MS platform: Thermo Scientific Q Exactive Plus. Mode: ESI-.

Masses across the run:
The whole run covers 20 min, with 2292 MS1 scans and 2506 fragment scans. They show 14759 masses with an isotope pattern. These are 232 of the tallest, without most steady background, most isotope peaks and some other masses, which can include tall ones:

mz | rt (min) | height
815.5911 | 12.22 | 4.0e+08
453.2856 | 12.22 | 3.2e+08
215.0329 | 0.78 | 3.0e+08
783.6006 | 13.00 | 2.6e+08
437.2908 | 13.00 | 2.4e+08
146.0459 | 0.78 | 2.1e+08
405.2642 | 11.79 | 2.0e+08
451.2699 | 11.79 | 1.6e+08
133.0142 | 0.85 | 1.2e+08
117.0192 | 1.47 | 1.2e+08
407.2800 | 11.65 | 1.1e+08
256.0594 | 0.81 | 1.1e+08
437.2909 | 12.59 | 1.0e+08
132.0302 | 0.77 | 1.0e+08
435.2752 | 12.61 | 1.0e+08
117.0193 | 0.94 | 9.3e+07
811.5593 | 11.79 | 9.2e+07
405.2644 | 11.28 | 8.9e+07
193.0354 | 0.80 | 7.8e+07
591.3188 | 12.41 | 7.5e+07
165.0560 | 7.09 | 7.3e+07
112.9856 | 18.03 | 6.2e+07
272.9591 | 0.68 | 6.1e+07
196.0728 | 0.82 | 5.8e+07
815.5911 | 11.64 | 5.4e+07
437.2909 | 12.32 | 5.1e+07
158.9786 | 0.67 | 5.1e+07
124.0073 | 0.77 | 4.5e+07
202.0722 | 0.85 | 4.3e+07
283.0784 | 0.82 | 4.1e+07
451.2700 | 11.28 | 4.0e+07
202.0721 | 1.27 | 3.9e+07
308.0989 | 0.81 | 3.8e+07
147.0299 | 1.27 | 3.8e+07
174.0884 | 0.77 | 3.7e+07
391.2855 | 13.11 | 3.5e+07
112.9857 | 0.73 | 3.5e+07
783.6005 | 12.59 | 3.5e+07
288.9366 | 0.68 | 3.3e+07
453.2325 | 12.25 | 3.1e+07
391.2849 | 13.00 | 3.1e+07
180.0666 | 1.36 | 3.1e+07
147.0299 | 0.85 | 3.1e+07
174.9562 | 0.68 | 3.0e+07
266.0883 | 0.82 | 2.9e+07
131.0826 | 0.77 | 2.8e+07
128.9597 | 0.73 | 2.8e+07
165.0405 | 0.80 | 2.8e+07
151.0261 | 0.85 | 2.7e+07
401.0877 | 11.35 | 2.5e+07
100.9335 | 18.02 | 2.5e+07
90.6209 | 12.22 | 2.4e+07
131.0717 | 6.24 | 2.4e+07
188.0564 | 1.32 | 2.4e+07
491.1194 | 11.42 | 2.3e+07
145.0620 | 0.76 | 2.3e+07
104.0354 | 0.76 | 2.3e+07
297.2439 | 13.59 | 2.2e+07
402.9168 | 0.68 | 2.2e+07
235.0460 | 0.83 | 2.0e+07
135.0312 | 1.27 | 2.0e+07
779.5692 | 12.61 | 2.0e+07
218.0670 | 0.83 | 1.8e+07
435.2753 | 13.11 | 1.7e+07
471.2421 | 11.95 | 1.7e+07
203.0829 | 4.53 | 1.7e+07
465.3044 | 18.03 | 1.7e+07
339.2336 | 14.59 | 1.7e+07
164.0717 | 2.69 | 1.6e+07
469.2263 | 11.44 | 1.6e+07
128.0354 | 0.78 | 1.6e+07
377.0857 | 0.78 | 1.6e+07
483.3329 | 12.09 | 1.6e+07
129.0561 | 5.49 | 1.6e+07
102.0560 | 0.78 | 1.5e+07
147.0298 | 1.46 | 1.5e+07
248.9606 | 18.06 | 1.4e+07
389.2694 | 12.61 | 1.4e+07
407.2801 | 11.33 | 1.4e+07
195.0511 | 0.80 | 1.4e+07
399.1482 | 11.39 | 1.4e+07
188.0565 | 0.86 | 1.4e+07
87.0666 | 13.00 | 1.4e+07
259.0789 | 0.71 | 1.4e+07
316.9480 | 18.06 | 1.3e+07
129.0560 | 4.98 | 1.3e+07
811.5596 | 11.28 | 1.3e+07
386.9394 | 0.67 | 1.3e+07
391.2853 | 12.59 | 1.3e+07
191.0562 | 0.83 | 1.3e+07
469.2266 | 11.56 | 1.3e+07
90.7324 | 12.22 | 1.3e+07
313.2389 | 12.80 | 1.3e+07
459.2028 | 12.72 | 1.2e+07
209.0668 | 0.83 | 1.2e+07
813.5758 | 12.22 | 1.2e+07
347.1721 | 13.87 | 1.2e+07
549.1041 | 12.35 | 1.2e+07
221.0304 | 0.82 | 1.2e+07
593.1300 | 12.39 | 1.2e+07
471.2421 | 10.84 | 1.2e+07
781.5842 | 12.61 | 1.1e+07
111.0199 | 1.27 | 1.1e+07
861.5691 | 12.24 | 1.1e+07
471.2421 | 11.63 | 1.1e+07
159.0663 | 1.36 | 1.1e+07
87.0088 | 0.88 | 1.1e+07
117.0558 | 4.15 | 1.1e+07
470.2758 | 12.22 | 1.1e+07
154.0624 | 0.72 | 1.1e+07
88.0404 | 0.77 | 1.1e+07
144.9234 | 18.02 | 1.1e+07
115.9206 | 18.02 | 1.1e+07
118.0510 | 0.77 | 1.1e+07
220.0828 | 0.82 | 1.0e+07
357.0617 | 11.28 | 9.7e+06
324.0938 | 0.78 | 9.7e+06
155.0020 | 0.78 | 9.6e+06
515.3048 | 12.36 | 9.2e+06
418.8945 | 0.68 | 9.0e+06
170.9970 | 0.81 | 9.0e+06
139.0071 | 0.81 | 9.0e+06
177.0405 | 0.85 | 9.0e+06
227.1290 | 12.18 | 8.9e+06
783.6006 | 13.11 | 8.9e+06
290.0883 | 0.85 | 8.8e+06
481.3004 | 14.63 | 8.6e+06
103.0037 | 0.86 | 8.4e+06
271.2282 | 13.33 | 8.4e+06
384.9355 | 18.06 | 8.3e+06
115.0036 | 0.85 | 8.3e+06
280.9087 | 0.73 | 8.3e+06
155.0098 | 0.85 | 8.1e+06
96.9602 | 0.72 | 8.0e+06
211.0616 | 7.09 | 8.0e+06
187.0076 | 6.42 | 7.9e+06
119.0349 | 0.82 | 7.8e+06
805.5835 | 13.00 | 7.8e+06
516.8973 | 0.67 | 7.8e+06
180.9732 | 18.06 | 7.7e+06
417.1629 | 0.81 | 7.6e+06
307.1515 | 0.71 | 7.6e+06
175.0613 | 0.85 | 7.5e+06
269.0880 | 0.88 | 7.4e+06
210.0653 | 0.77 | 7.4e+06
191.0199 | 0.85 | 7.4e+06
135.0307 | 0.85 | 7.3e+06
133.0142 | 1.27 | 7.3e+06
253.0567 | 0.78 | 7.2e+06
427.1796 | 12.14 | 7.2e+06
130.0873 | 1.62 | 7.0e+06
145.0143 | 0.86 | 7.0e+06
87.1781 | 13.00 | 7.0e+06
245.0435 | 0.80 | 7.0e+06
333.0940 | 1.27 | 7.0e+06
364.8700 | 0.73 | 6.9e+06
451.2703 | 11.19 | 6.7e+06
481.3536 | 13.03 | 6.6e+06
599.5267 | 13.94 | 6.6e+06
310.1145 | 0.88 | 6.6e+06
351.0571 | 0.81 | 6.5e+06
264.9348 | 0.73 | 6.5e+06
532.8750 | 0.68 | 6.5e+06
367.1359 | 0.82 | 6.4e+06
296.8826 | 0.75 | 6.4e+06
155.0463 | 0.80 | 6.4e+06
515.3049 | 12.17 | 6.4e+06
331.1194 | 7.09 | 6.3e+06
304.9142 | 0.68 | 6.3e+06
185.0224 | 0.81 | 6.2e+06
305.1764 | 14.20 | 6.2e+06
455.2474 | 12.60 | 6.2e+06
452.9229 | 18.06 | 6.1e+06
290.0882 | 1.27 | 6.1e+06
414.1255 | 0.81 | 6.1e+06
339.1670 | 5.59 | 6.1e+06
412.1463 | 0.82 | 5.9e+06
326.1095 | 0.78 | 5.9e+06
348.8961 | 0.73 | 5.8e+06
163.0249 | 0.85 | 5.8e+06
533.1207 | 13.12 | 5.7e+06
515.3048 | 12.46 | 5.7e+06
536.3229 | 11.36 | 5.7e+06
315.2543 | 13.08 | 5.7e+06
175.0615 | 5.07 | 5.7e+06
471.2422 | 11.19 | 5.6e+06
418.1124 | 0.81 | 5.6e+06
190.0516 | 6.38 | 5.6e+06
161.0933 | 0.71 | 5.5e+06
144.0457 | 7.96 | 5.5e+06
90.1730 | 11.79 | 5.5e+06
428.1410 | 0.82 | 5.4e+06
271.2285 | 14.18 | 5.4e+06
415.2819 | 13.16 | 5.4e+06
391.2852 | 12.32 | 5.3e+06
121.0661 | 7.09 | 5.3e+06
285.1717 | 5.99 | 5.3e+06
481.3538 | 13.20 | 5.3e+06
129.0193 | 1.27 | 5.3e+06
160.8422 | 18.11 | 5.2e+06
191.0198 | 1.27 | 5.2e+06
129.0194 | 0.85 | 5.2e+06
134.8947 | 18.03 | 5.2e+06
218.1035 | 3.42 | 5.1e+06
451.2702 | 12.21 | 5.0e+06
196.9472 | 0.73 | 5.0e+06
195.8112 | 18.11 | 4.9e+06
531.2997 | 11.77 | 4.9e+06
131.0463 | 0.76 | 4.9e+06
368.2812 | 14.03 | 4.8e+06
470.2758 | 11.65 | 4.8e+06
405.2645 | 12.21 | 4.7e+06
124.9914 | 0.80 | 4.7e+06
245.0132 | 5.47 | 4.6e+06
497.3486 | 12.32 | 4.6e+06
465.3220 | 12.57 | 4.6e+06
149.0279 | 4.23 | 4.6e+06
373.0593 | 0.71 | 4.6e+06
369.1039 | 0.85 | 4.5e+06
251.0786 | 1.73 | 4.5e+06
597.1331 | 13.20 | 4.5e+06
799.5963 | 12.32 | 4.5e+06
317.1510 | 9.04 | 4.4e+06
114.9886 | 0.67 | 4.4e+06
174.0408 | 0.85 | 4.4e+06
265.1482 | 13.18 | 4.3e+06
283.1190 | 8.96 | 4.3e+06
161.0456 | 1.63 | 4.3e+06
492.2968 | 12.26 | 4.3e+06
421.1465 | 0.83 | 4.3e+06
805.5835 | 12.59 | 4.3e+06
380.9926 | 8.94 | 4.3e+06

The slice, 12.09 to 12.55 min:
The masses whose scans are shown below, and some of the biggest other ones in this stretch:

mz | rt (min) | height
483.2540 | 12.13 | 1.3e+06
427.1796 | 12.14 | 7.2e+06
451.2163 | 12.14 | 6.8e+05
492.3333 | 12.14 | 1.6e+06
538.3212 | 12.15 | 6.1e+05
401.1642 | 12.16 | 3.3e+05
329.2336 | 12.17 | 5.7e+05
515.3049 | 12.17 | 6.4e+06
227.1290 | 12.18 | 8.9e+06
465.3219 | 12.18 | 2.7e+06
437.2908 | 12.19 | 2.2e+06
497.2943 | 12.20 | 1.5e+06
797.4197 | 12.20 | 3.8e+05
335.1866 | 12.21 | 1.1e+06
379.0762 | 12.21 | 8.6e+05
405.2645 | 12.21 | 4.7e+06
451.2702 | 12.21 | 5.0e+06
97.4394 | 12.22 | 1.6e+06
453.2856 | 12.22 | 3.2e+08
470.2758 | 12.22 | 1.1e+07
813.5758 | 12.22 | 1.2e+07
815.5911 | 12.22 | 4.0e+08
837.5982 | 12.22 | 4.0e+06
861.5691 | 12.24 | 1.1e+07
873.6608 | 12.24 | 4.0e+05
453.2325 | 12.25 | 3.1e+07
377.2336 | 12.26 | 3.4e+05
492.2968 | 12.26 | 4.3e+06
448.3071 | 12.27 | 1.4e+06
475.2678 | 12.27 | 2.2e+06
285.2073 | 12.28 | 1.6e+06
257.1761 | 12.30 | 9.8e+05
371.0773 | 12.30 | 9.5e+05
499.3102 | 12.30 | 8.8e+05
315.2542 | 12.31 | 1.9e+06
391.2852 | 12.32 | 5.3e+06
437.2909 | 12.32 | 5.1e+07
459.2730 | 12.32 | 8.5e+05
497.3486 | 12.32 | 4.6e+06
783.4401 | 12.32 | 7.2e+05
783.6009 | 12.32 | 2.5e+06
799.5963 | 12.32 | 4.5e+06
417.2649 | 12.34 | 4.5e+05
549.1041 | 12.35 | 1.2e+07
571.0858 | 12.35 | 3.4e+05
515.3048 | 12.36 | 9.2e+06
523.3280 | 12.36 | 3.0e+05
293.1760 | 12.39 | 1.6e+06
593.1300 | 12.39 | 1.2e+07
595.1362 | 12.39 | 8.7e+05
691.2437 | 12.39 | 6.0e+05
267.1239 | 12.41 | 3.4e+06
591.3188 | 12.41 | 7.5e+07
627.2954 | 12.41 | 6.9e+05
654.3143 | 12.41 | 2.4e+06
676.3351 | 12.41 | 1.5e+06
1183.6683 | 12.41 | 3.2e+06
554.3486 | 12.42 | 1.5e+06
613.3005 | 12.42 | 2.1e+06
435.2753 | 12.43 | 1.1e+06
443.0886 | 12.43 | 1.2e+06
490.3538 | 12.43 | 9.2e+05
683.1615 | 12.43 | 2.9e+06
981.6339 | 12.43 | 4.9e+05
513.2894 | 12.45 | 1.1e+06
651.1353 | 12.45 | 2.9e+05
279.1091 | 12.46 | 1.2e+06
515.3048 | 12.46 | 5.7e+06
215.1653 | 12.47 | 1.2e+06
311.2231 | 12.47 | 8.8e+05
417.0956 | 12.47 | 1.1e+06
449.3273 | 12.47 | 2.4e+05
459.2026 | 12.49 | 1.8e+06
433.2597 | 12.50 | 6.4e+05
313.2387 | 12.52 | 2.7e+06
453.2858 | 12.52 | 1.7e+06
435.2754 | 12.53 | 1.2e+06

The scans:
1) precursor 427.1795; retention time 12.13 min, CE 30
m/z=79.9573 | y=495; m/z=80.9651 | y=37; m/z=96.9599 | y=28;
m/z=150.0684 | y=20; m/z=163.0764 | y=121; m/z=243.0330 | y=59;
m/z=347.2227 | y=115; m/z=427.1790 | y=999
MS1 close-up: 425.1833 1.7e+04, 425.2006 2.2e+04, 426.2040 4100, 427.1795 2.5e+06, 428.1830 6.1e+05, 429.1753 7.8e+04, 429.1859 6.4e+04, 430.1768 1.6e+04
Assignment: Likely formula C21H32O7S ([M-H]-, ion C21H31O7S-). (p = 0.98).
Possible structures for C21H32O7S [M-H]- (probability):
Cc1c(C)c2c(c(C)c1OS(=O)(=O)O)CCC(C)(CCCC(C)CCC(=O)O)O2 (in silico), p=0.19
not listed, p=0.81

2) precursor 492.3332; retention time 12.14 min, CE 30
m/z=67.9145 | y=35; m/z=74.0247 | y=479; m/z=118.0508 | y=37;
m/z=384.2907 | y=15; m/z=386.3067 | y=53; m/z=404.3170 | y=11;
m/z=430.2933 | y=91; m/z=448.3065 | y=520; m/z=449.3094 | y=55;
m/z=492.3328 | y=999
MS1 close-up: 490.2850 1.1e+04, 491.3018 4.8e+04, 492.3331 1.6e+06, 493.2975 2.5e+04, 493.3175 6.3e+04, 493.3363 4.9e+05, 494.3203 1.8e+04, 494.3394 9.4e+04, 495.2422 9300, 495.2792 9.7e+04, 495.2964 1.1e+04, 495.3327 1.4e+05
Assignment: Likely formula C28H47NO6 ([M-H]-, ion C28H46NO6-). (p = 0.99). Likely class: Steroids and steroid derivatives.
Possible structures for C28H47NO6 [M-H]- (probability):
Thr-UDCA, CC(O)C(NC(=O)CCC(C)C1CCC2C3C(O)CC4CC(O)CCC4(C)C3CCC12C)C(=O)O, p=0.11
Thr-HDCA, CC(O)C(NC(=O)CCC(C)C1CCC2C3CC(O)C4CC(O)CCC4(C)C3CCC12C)C(=O)O (in silico), p=0.03
not listed, p=0.86

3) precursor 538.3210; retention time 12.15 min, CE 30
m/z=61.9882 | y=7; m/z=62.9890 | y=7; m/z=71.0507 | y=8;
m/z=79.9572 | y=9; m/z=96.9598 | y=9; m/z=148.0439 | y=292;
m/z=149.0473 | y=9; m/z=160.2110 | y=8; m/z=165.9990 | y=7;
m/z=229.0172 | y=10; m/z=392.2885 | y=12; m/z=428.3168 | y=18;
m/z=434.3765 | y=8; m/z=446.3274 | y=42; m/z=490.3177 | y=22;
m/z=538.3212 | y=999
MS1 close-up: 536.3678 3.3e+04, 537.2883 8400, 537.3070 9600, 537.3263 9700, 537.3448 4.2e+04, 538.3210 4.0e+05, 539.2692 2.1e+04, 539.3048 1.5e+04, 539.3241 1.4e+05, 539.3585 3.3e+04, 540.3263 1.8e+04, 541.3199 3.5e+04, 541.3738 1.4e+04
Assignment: [M-H]- of C29H49NO6S. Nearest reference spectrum Met-CA, CSCCC(NC(=O)CCC(C)C1CCC2C3C(O)CC4CC(O)CCC4(C)C3CC(O)C12C)C(=O)O; the fit is partial, so an isomer is as likely.

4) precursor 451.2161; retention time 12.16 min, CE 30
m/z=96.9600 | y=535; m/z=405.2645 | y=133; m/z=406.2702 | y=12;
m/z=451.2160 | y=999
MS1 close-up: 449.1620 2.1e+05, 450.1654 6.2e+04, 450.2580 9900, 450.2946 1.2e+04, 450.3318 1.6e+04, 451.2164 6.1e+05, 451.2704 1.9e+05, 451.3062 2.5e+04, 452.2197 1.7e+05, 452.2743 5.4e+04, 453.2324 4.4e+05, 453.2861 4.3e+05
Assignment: Likely formula C24H36O6S ([M-H]-, ion C24H35O6S-). (p = 0.92) Likely class: Steroids and steroid derivatives.

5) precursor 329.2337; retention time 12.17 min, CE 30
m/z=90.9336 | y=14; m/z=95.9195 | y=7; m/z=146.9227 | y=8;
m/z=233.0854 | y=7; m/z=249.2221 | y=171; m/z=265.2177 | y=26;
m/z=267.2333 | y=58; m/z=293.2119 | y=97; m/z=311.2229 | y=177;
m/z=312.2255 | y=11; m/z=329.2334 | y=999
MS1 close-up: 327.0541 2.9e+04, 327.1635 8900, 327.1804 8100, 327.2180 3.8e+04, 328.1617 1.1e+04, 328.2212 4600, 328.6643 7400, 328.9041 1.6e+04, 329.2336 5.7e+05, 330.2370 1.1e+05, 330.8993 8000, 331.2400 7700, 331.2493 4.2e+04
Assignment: Likely formula C18H34O5 ([M-H]-, ion C18H33O5-). (p = 0.98) Likely class: Fatty Acyls.

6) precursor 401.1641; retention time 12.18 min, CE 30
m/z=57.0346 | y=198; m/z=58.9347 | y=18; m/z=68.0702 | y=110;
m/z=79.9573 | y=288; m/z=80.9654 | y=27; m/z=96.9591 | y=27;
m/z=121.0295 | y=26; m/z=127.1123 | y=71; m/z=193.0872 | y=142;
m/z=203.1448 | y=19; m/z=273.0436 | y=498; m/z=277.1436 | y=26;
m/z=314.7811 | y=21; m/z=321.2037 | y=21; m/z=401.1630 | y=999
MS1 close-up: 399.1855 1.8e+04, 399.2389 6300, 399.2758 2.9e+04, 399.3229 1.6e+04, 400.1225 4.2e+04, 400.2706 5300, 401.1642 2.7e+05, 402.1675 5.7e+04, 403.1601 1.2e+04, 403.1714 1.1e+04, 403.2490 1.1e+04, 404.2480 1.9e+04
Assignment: Best ion formula, uncertain: C19H29O7S-. (p = 0.61)

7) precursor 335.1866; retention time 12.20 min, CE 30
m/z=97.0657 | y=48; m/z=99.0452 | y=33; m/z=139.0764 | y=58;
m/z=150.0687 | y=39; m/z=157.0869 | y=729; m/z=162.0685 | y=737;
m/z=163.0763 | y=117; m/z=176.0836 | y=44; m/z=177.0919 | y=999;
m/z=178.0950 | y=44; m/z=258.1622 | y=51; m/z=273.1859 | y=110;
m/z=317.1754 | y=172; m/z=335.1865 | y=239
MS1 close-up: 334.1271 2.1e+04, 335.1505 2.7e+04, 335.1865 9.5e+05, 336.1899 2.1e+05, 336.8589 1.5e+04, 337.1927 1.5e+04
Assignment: Peaks explained: 317.1754 C19H25O4-, 177.0919 C11H13O2-, 157.0869 C8H13O3-. Ion formula C19H27O5-; adduct and structure open. (p = 1.00)

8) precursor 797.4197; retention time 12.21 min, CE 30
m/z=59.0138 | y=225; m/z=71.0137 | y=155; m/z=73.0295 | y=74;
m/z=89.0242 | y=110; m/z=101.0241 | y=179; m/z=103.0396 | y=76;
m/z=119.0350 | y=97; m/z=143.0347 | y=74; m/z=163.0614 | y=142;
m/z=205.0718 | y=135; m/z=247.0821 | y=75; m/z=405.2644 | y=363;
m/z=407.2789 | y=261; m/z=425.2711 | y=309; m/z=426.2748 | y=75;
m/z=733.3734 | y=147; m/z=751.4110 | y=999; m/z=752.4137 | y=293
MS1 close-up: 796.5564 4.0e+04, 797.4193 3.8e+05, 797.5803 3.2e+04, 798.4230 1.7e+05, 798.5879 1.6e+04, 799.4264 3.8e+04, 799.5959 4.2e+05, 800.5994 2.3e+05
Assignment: Losses from the precursor: CH2O2 to 751.4110.

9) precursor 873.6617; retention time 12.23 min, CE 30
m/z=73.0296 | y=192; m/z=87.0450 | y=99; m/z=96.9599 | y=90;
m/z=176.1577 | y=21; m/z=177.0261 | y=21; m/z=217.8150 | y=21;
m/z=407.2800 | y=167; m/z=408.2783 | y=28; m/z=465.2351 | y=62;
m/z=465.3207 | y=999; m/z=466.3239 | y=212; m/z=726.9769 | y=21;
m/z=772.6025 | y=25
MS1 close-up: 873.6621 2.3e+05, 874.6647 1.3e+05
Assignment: Not annotated.

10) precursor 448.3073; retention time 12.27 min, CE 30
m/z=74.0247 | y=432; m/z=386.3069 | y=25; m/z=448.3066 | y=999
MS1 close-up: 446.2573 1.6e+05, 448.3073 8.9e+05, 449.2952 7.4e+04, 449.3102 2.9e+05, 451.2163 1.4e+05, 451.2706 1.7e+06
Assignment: [M-H]- of C26H43NO5: Glycoursodeoxycholic acid, CC(CCC(=O)NCC(=O)O)C1CCC2C3C(O)CC4CC(O)CCC4(C)C3CCC12C, or an isomer much like it. (p = 0.95) Likely class: Steroids and steroid derivatives.

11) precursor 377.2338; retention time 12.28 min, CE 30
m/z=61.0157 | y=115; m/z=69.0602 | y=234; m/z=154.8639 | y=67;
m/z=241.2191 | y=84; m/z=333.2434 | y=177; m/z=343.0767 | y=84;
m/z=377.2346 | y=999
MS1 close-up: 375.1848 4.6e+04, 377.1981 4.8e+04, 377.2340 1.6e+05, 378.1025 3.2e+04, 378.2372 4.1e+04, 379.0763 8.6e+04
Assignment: Losses from the precursor: CO2 to 333.2434. Best ion formula, uncertain: C22H33O5-.

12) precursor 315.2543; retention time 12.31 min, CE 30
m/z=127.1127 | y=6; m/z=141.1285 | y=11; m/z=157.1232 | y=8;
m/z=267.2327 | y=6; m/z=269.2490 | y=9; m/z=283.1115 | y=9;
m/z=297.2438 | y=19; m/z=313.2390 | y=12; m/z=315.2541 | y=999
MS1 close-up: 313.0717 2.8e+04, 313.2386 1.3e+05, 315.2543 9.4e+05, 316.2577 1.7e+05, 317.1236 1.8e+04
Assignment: Ion formula C18H35O4-; adduct and structure open. (p = 1.00) Likely class: Fatty Acyls.

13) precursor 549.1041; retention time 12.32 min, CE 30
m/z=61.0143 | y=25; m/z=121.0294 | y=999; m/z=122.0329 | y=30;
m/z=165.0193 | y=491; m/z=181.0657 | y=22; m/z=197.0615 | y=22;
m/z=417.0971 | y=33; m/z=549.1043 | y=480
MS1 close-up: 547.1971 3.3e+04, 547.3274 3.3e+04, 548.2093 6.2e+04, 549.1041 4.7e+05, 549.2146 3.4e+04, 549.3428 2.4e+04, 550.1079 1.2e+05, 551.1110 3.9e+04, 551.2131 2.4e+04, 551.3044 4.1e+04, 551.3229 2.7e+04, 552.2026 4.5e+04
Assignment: Tentatively O=C(O)c1ccc(C(=O)OCCOC(=O)c2ccc(C(=O)OCCOC(=O)c3ccc(C(=O)O)cc3)cc2)cc1 or a related isomer (C28H22O12, [M-H]-). (p = 0.50).
Possible structures for C28H22O12 [M-H]- (probability):
O=C(O)c1ccc(C(=O)OCCOC(=O)c2ccc(C(=O)OCCOC(=O)c3ccc(C(=O)O)cc3)cc2)cc1, p=0.38
not listed, p=0.62

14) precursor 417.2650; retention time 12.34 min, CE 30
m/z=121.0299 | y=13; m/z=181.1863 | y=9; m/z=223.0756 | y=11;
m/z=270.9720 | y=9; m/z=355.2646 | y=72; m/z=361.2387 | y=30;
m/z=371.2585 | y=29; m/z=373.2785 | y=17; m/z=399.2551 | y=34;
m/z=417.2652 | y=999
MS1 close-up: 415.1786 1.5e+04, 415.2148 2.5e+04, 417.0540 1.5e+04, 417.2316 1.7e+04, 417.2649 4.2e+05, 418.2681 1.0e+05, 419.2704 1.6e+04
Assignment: Ion formula C25H37O5-; adduct and structure open. (p = 1.00)

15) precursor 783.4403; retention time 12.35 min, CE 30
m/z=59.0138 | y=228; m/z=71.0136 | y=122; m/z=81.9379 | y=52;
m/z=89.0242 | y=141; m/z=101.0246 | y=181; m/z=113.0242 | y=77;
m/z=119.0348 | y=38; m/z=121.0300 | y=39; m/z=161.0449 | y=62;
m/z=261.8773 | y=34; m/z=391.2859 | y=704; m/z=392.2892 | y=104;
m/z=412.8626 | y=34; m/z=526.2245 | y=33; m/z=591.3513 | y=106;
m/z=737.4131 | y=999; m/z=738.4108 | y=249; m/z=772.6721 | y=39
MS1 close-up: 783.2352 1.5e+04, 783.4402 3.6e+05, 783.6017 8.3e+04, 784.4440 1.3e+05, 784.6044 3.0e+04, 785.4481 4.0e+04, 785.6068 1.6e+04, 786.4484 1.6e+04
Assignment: Not annotated.

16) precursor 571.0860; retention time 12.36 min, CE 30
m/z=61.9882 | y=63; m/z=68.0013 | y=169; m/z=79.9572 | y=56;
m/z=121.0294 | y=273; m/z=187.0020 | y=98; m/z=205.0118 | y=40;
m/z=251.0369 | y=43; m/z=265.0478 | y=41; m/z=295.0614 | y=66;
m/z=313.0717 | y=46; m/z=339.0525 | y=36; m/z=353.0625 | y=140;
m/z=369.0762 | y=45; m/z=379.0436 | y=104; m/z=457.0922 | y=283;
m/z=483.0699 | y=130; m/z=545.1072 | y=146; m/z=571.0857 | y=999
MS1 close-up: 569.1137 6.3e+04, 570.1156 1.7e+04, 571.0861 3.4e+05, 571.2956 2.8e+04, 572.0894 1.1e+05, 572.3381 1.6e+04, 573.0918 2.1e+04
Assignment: Appears at about the same time as scan 13, and the two masses fit one molecule, C28H22O12, as [M-H]- there and [M+Na-2H]- here. The ion is then C28H20NaO12-.

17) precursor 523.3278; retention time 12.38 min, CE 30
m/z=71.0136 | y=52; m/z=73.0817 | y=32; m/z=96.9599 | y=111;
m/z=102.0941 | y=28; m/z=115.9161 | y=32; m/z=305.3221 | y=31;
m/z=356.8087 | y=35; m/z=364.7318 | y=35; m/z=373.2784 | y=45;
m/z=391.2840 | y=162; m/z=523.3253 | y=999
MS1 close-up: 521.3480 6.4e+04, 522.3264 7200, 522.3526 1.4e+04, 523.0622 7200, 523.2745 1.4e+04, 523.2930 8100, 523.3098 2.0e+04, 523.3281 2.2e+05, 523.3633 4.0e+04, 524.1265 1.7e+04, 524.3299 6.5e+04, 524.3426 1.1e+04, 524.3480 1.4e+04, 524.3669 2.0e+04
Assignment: Losses from the precursor: C5H8O4 to 391.2840. Best ion formula, uncertain: C29H47O8-.

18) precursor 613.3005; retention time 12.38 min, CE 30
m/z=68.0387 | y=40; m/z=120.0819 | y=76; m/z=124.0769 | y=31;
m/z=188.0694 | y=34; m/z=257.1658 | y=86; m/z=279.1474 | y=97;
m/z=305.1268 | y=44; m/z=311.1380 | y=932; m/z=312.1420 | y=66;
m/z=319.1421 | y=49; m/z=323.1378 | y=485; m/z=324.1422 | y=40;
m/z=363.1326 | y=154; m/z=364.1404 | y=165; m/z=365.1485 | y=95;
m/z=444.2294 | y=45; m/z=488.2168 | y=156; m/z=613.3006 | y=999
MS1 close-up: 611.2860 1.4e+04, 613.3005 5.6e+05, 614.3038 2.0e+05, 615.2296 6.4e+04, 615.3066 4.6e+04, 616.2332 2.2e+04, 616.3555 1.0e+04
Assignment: Likely formula C33H44N4O6 ([M+Na-2H]-, ion C33H42N4NaO6-). (p = 0.92) Likely class: Tetrapyrroles and derivatives. Another ion of the same compound would help confirm this.

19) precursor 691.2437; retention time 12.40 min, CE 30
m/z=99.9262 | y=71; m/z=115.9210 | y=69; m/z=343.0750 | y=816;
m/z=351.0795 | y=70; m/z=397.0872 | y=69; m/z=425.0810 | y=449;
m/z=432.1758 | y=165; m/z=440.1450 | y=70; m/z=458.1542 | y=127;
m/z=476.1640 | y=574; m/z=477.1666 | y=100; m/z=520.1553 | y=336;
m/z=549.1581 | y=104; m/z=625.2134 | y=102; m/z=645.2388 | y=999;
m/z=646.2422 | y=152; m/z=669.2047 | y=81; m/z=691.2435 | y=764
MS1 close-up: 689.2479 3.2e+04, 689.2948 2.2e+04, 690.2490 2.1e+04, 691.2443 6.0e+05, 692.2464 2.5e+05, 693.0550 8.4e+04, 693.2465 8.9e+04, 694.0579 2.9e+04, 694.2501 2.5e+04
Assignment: Losses from the precursor: CH2O2 to 645.2388. Tentative formulas, best first: C36H40N2O10P- 0.12.

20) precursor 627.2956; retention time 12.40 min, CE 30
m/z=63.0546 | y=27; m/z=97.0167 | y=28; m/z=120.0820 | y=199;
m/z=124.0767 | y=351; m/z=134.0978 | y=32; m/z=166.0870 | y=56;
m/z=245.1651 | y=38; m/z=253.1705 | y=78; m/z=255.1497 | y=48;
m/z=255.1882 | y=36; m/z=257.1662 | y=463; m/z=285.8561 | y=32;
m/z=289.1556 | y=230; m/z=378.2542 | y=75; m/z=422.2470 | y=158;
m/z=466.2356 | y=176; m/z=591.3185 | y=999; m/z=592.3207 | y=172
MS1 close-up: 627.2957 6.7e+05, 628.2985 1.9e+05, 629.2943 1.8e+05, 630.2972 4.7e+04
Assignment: Appears at about the same time as scan 18, and the two masses fit one molecule, C33H44N4O6, as [M+Na-2H]- there and [M+Cl]- here. The ion is then C33H44ClN4O6-.
Possible structures for C33H44N4O6 [M+Cl]- (probability):
CCC1=C(C)C(Cc2[nH]c(Cc3[nH]c(C=C4NC(=O)C(C)C4CC)c(C)c3CCC(=O)O)c(CCC(=O)O)c2C)NC1=O, p=0.24
CCC1=C(C)C(Cc2[nH]c(Cc3[nH]c(CC4NC(=O)C(CC)=C4C)c(C)c3CCC(=O)O)c(CCC(=O)O)c2C)NC1=O, p=0.04
not listed, p=0.72

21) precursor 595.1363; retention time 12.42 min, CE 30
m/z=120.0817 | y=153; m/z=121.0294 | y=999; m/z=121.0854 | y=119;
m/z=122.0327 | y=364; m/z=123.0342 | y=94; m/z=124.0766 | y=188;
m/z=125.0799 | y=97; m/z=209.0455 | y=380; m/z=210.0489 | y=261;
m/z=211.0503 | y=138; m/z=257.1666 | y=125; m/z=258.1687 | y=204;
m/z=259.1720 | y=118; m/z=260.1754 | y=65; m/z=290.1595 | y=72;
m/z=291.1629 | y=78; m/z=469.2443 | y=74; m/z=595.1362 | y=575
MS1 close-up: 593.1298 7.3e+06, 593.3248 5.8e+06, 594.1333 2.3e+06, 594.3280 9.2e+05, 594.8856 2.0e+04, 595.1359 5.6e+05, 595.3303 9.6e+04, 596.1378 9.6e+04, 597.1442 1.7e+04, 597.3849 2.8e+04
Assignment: Best ion formula, uncertain: C30H25O13-. The selected precursor is its M+2 isotope peak.

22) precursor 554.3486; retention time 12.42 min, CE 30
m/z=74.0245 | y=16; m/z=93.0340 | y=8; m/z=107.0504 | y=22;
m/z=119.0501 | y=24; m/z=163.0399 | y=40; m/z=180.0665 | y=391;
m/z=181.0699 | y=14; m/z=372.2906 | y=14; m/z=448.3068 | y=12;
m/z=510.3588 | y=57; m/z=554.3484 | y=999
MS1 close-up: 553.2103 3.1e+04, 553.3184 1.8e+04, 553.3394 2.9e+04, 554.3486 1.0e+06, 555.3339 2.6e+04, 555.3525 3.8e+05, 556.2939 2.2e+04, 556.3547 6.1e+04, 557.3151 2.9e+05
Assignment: [M-H]- of C33H49NO6: Tyr-DCA, CC(CCC(=O)NC(Cc1ccc(O)cc1)C(=O)O)C1CCC2C3CCC4CC(O)CCC4(C)C3CC(O)C12C, or an isomer much like it. (p = 0.99). Likely class: Steroids and steroid derivatives.
Possible structures for C33H49NO6 [M-H]- (probability):
Tyr-DCA, CC(CCC(=O)NC(Cc1ccc(O)cc1)C(=O)O)C1CCC2C3CCC4CC(O)CCC4(C)C3CC(O)C12C, p=0.08
Tyr-CDCA, CC(CCC(=O)NC(Cc1ccc(O)cc1)C(=O)O)C1CCC2C3C(O)CC4CC(O)CCC4(C)C3CCC12C, p=0.04
not listed, p=0.88

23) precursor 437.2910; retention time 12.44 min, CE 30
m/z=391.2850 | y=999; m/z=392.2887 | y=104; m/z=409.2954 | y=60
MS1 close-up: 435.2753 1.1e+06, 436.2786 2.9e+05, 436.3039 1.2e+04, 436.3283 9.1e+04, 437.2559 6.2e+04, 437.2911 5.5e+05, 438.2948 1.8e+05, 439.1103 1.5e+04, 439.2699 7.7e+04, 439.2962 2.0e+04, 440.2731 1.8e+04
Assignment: Ion formula C25H41O6-; adduct and structure open. (p = 1.00) Likely class: Steroids and steroid derivatives.

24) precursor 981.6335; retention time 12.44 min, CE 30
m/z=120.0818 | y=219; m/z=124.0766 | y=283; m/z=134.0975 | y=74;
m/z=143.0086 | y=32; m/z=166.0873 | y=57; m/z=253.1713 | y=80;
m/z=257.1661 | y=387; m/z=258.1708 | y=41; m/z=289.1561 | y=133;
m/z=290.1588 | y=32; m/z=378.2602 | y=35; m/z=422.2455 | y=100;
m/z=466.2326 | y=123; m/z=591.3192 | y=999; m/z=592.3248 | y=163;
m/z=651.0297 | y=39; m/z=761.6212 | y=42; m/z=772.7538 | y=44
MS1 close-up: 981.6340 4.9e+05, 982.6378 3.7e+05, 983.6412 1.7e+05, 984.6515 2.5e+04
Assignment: Unknown.

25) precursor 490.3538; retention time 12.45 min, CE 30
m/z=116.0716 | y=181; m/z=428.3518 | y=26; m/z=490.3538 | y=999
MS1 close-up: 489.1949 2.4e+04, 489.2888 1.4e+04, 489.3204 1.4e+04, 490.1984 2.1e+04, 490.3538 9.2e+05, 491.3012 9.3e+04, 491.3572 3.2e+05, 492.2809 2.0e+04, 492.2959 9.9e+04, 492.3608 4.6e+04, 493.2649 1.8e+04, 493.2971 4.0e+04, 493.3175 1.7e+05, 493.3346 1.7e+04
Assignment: Assigned product ions: 428.3518 C28H46NO2-, 116.0716 C5H10NO2-. Tentatively Val-UDCA, CC(C)C(NC(=O)CCC(C)C1CCC2C3C(O)CC4CC(O)CCC4(C)C3CCC12C)C(=O)O or a related isomer (C29H49NO5, [M-H]-). (p = 0.58). Likely class: Steroids and steroid derivatives.
Possible structures for C29H49NO5 [M-H]- (probability):
Val-UDCA, CC(C)C(NC(=O)CCC(C)C1CCC2C3C(O)CC4CC(O)CCC4(C)C3CCC12C)C(=O)O, p=0.13
Val-DCA, CC(C)C(NC(=O)CCC(C)C1CCC2C3CCC4CC(O)CCC4(C)C3CC(O)C12C)C(=O)O, p=0.10
CC(C)C(N)C(=O)OC1CCC2(C)C(C1)CC(O)C1C2CCC2(C)C(C(C)CCC(=O)O)CCC12, p=0.05
not listed, p=0.72

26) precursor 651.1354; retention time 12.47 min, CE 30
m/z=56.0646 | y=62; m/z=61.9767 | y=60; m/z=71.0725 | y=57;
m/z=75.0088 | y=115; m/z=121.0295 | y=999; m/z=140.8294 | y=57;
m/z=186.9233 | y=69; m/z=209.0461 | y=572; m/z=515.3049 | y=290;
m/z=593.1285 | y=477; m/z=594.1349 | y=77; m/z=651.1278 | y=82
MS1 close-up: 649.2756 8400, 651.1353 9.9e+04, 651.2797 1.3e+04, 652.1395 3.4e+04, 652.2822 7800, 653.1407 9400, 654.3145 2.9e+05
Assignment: Tentative formulas, best first: C32H27O15- 0.85. If right, neutral C32H28O15, [M-H]-.

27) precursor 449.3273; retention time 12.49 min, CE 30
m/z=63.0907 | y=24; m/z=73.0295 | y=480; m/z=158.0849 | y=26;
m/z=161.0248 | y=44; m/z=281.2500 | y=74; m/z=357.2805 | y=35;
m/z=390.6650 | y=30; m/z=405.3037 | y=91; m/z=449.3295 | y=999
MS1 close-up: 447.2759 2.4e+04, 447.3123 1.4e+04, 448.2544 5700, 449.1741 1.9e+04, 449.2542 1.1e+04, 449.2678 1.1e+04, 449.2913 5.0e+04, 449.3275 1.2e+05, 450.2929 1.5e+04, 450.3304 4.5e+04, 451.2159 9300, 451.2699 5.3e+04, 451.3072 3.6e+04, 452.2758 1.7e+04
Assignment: Assigned product ions: 281.2500 C18H33O2-, 73.0295 C3H5O2-. Ion formula C27H45O5-; adduct and structure open. (p = 1.00) Likely class: Steroids and steroid derivatives.

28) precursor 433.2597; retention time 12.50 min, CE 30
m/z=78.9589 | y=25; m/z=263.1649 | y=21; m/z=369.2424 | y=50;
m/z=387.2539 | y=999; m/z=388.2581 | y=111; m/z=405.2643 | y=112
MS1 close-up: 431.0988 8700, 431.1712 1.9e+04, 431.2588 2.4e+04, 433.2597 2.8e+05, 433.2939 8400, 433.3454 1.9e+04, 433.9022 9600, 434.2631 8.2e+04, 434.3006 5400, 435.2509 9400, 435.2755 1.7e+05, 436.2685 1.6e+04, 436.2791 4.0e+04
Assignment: Losses from the precursor: CO to 405.2643, CH2O2 to 387.2539. Assigned ions: 405.2643 C24H37O5-, 387.2539 C24H35O4-, 369.2424 C24H33O3-. Best ion formula, uncertain: C25H37O6-. (p = 0.90) Likely class: Steroids and steroid derivatives.

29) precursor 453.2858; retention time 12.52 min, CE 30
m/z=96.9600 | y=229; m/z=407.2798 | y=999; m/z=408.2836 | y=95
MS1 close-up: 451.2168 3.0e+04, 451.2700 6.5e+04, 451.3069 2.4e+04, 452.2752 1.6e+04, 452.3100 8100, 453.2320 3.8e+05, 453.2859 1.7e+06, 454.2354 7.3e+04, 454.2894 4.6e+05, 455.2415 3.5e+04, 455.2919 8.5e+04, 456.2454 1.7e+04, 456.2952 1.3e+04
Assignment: Ion formula C25H41O7-; adduct and structure open. (p = 0.99) Likely class: Steroids and steroid derivatives.

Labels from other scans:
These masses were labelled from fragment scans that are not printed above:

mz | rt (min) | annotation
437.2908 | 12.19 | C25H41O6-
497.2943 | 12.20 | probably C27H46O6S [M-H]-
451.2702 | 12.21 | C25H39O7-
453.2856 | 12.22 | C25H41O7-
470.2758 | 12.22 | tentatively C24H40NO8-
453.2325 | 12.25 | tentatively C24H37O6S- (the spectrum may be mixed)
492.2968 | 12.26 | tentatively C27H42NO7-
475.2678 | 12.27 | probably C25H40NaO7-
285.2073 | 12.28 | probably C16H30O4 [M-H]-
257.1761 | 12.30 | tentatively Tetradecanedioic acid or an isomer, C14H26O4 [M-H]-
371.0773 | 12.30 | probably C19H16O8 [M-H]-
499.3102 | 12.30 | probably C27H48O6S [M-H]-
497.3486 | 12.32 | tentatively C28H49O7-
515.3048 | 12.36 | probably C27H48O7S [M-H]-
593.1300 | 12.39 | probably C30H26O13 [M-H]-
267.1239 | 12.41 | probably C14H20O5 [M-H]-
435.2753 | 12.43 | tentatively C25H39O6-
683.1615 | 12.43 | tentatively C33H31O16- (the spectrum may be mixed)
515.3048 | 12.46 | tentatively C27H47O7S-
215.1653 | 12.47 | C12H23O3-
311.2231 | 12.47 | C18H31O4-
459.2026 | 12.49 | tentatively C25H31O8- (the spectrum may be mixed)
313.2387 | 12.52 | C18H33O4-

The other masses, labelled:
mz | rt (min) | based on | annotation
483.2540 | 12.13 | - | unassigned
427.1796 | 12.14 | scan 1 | probably C21H32O7S [M-H]-
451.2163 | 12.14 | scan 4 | probably C24H36O6S [M-H]-
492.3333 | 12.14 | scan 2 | probably C28H47NO6 [M-H]-
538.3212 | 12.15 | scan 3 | tentatively Met-CA or an isomer, C29H49NO6S [M-H]-
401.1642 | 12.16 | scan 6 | tentatively C19H29O7S-
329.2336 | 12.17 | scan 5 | probably C18H34O5 [M-H]-
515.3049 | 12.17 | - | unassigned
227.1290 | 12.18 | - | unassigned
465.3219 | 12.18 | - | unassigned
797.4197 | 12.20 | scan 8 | unassigned
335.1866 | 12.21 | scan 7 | C19H27O5-
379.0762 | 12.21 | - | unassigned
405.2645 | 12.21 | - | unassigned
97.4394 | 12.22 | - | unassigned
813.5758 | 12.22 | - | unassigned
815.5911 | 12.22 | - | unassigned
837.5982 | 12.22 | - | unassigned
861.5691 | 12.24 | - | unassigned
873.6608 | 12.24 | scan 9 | unassigned
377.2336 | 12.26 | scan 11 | tentatively C22H33O5-
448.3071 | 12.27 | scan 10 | Glycoursodeoxycholic acid or an isomer, C26H43NO5 [M-H]-
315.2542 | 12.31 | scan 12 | C18H35O4-
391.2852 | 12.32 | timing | probably [M-H]- of the molecule that gives 437.2909 (C24H40O4)
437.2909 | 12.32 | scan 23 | C25H41O6-, which with 391.2852 and 459.2730 fits [M+HCOO]- of C24H40O4
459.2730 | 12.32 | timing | probably [M-H+HCOONa]- of the molecule that gives 437.2909 (C24H40O4)
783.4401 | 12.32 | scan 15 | unassigned
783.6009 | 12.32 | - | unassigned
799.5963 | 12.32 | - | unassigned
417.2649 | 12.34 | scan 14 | C25H37O5-
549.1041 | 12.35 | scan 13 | tentatively O=C(O)c1ccc(C(=O)OCCOC(=O)c2ccc(C(=O)OCCOC(=O)c3ccc(C(=O)O)cc3)cc2)cc1 or an isomer, C28H22O12 [M-H]-, usually a lab contaminant
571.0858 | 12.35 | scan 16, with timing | probably [M+Na-2H]- of the molecule that gives 549.1041 (C28H22O12), usually a lab contaminant
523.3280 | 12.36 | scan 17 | tentatively C29H47O8-
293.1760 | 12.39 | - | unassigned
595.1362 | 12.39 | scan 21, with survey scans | probably an isotope peak of 593.1300
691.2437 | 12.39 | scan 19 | unassigned
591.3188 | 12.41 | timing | probably [M-H]- of the molecule that gives 613.3005 (C33H44N4O6)
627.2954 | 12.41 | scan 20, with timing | probably [M+Cl]- of the molecule that gives 613.3005 (C33H44N4O6)
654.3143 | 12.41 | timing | probably [M+NO3]- of the molecule that gives 613.3005 (C33H44N4O6)
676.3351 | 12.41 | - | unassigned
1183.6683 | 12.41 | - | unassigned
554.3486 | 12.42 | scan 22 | Tyr-DCA or an isomer, C33H49NO6 [M-H]-
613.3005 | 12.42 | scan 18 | probably C33H44N4O6 [M+Na-2H]-
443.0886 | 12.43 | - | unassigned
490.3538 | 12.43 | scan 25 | tentatively Val-UDCA or an isomer, C29H49NO5 [M-H]-
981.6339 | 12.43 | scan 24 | unassigned
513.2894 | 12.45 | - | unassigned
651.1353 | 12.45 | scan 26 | unassigned
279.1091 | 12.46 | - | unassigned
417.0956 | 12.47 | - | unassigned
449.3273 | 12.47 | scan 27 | C27H45O5-
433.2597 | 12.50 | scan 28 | tentatively C25H37O6-
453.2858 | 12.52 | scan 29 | C25H41O7-
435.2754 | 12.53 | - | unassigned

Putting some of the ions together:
- At 12.32 min, 3 masses probably come from one molecule, C24H40O4: 437.2909 [M+HCOO]-, 391.2852 [M-H]- and 459.2730 [M-H+HCOONa]-.
- At 12.35 min, 2 masses probably come from one molecule, tentatively O=C(O)c1ccc(C(=O)OCCOC(=O)c2ccc(C(=O)OCCOC(=O)c3ccc(C(=O)O)cc3)cc2)cc1 or an isomer (C28H22O12), usually a lab contaminant: 549.1041 [M-H]- and 571.0858 [M+Na-2H]-.
- At 12.42 min, 4 masses probably come from one molecule, C33H44N4O6: 613.3005 [M+Na-2H]-, 591.3188 [M-H]-, 627.2954 [M+Cl]- and 654.3143 [M+NO3]-.